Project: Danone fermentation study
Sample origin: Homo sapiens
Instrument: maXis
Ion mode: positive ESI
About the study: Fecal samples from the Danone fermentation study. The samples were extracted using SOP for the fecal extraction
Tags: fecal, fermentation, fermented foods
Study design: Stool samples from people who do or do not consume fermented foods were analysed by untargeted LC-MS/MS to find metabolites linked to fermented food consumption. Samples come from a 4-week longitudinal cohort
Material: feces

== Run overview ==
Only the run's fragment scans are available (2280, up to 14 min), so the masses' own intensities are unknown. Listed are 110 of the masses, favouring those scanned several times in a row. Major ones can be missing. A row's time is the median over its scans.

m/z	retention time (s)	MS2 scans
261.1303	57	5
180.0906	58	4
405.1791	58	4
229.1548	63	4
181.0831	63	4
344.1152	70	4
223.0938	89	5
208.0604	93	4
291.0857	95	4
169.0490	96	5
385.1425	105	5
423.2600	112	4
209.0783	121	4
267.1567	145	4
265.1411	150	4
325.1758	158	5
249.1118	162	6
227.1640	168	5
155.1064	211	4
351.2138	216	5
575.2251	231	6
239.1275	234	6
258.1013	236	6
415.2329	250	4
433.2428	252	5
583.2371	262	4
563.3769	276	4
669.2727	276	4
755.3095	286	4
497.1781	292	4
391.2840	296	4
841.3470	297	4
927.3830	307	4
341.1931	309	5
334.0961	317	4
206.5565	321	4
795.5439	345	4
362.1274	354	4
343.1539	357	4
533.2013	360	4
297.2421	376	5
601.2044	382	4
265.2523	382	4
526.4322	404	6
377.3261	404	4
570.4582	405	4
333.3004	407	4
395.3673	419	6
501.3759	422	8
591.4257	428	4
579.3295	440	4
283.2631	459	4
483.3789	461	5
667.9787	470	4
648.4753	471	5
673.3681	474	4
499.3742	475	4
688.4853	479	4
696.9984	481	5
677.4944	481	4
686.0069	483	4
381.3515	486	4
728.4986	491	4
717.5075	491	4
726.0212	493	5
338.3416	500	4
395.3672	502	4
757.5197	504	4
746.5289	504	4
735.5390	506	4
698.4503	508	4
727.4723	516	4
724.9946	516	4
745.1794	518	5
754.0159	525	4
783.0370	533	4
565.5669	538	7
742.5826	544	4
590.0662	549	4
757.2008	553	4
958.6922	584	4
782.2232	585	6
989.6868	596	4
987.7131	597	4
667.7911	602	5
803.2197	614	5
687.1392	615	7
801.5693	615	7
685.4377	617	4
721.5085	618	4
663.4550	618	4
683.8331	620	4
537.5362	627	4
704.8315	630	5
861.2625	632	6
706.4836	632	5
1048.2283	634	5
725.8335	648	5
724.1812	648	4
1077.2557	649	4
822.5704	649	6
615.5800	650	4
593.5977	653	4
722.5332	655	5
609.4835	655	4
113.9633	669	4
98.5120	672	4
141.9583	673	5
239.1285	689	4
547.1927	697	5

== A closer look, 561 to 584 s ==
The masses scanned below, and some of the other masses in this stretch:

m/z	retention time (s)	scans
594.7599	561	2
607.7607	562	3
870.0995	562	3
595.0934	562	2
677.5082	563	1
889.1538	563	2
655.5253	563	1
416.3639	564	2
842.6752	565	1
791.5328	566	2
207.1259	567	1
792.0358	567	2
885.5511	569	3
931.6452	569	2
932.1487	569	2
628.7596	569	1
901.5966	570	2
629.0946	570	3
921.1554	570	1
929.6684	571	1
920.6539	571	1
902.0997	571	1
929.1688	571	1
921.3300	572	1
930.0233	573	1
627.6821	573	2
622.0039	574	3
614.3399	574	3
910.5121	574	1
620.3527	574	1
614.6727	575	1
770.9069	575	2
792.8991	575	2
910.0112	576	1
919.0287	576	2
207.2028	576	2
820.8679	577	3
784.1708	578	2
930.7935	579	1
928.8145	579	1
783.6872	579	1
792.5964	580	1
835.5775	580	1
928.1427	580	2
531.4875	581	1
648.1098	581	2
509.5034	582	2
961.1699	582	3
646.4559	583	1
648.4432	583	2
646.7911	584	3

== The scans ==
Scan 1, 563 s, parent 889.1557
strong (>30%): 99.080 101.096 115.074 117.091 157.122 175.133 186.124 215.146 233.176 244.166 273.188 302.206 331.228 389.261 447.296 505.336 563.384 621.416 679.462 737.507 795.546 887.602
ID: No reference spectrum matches. No formula scored well. Low-mass fragments fit 157.122 C9H17O2+.

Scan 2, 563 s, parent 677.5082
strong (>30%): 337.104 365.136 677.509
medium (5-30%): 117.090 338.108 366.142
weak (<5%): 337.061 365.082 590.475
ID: Ion formula probably C37H70N2NaO7+.

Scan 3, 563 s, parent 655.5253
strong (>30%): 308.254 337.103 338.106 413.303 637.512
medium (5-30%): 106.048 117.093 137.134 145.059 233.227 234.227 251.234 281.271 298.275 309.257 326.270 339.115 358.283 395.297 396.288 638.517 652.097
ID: Ion formula probably C37H71N2O7+.

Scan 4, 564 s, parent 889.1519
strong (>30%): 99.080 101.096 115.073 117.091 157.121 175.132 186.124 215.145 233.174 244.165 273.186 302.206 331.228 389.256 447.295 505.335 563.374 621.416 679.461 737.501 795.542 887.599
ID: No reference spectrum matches. No formula scored well. Low-mass fragments fit 117.091 C6H13O2+.

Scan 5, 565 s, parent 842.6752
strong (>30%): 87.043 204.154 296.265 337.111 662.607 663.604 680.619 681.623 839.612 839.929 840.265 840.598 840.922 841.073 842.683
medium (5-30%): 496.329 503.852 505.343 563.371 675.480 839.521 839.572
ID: Ion formula C48H92NO10+; adduct and structure open. This scan alone may not settle the call.

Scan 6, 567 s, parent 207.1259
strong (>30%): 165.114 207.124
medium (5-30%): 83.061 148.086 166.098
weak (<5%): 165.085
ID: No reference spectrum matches. No formula scored well. Neutral losses: C2H2O to 165.114. Low-mass fragments fit 83.061 C4H7N2+.

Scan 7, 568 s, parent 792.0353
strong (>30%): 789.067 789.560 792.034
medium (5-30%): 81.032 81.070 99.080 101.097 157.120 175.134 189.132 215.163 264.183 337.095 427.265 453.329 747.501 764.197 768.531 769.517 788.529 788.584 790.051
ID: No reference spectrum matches. No formula scored well. Low-mass fragments fit 81.070 C6H9+.

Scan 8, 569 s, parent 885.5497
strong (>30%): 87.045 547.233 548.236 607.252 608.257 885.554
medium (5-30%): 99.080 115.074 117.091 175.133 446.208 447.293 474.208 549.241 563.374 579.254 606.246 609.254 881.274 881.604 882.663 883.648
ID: C55H73N4O6+; most likely C55H72N4O6 as [M+H]+. No structure assigned. Estimated probability 0.76. Class: Tetrapyrroles and derivatives.
Peaks: 99.080 = C6H11O+ | 115.074 = C6H11O2+ | 117.091 = C6H13O2+ | 175.133 = C9H19O3+ | 447.293 = C24H39N4O4+ | 547.233 = C33H31N4O4+ | 606.246 = C35H34N4O6+• | 607.252 = C35H35N4O6+ | 885.554 = C55H73N4O6+ precursor

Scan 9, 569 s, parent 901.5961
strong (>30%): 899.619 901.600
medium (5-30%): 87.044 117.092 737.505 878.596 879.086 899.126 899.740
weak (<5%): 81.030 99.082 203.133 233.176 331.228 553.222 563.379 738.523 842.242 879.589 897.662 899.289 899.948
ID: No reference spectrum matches. No formula scored well. Low-mass fragments fit 117.092 C6H13O2+, 87.044 C4H7O2+.

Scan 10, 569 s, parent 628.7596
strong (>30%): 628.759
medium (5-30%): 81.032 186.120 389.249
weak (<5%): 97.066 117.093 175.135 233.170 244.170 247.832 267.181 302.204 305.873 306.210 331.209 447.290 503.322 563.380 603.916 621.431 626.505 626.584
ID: Likely inorganic or metal-containing ion. This scan alone may not settle the call. Estimated probability 0.75.

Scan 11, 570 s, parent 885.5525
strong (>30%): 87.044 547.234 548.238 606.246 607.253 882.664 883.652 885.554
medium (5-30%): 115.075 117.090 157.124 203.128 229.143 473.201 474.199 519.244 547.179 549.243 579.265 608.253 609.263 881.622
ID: C55H73N4O6+; most likely C55H72N4O6 as [M+H]+. No structure assigned. Estimated probability 0.74. Class: Tetrapyrroles and derivatives.
Possible structures for C55H72N4O6 [M+H]+ (probability): Pheophytin-b, C=Cc1c(C)c2cc3nc(c4c5[nH]c(cc6nc(cc1[nH]2)C(C=O)=C6CC)c(C)c5C(=O)C4C(=O)OC)C(CCC(=O)OCC=C(C)CCCC(C)CCCC(C)CCCC(C)C)C3C: 0.22 | C=CC1=C(C)c2cc3[nH]c(c4c5nc(cc6[nH]c(cc1n2)c(C=O)c6CC)C(C)=C5C(=O)C4C(=O)OC)C(CCC(=O)OCC=C(C)CCCC(C)CCCC(C)CCCC(C)C)C3C: 0.09 | C=Cc1c(C=O)c2cc3nc(c4c5[nH]c(cc6nc(cc1[nH]2)C(C)=C6CC)c(C)c5C(=O)C4C(=O)OC)C(CCC(=O)OCC=C(C)CCCC(C)CCCC(C)CCCC(C)C)C3C: 0.04 | C=Cc1c(C=O)c2cc3nc(c4c5[nH]c(cc6nc(cc1[nH]2)C(C)=C6CC)c(C)c5C(O)=C4C(=O)OC)C(CCC(=O)OCC=C(C)CCCC(C)CCCC(C)CCCC(C)C)C3C: 0.04 | something else: 0.61
Peaks: 87.044 = C4H7O2+ | 115.075 = C6H11O2+ | 117.090 = C6H13O2+ | 473.201 = C35H25N2+ | 474.199 = C27H28N3O5+ | 547.234 = C33H31N4O4+ | 606.246 = C35H34N4O6+• | 607.253 = C35H35N4O6+ | 885.554 = C55H73N4O6+ precursor

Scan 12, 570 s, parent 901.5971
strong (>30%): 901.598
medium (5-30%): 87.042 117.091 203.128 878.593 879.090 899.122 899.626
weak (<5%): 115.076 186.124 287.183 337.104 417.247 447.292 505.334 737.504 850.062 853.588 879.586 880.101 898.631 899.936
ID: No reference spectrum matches. No formula scored well. Low-mass fragments fit 117.091 C6H13O2+, 115.076 C6H11O2+.

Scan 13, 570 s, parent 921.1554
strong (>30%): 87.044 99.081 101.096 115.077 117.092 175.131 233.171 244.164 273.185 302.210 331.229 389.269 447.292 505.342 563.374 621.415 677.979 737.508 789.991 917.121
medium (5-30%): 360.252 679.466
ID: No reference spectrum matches. No formula scored well. Low-mass fragments fit 117.092 C6H13O2+, 101.096 C6H13O+, 87.044 C4H7O2+.

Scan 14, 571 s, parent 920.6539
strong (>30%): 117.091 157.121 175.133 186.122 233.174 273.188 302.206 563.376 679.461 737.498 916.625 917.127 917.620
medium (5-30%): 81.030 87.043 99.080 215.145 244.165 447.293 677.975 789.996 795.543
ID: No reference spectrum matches. No formula scored well. Low-mass fragments fit 87.043 C4H7O2+.

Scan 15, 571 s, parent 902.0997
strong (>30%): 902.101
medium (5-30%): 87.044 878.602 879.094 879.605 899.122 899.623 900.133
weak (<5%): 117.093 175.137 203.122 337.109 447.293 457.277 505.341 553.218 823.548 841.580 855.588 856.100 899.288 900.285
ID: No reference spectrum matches. No formula scored well. Low-mass fragments fit 87.044 C4H7O2+.

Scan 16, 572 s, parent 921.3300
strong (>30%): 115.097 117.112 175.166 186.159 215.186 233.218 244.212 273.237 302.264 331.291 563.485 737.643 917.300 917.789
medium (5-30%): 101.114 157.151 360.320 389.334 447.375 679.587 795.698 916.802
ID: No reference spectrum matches. No formula scored well. Low-mass fragments fit 117.112 C4H13N4+, 115.097 C4H11N4+.

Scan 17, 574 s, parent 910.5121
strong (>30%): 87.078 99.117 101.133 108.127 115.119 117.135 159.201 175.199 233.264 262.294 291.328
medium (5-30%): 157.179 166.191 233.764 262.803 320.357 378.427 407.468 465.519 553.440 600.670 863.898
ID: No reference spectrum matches. No formula scored well. Low-mass fragments fit 101.133 C7H17+, 99.117 C7H15+.

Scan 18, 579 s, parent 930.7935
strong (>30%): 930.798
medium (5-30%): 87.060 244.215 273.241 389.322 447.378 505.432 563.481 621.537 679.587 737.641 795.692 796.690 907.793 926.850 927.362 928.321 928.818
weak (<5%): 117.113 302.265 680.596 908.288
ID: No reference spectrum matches. No formula scored well. Low-mass fragments fit 117.113 C4H13N4+.

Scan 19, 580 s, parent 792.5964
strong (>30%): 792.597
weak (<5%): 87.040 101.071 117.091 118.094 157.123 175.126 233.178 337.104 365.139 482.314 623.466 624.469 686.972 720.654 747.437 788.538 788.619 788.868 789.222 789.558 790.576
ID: Ion formula probably C44H83NNaO9+. This ion alone may not settle the call.

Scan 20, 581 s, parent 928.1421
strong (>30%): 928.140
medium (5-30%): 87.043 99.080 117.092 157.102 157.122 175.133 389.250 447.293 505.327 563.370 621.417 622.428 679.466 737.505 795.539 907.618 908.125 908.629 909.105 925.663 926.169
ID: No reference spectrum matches. No formula scored well. Low-mass fragments fit 157.122 C9H17O2+, 117.092 C6H13O2+, 87.043 C4H7O2+.

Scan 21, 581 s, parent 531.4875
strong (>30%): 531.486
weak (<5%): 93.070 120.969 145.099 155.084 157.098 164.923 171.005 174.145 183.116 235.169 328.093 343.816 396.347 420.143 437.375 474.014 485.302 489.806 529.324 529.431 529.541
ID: Ion formula probably C32H64N2NaO2+. This ion alone may not settle the call.

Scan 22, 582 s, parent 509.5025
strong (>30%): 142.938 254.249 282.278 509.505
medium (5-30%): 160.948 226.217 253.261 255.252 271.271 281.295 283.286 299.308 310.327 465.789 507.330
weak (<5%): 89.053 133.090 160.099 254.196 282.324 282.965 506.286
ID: Ion formula C32H65N2O2+; adduct and structure open. This scan alone may not settle the call.

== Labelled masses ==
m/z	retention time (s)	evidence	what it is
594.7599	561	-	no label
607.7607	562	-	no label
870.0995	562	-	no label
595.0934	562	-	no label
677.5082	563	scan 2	tentatively C37H70N2NaO7+
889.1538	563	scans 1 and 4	no label
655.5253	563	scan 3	tentatively C37H71N2O7+
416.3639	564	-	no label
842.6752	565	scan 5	probably C48H92NO10+
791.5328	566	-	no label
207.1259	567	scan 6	no label
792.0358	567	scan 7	no label
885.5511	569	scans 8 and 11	probably C55H72N4O6 [M+H]+
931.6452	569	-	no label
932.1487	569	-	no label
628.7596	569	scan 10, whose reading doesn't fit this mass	no label
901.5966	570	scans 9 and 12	no label
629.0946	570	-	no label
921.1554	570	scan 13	no label
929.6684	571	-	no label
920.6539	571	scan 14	no label
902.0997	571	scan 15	no label
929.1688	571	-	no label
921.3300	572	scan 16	no label
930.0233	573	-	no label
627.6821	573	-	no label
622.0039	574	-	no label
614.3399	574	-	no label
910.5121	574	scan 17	no label
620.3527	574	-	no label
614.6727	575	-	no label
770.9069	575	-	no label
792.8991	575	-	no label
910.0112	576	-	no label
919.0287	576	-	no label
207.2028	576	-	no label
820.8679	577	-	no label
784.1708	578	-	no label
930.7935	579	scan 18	no label
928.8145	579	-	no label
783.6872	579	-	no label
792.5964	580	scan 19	tentatively C44H83NNaO9+
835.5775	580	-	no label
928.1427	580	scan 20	no label
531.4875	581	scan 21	tentatively C32H64N2NaO2+
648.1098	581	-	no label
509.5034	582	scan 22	probably C32H65N2O2+
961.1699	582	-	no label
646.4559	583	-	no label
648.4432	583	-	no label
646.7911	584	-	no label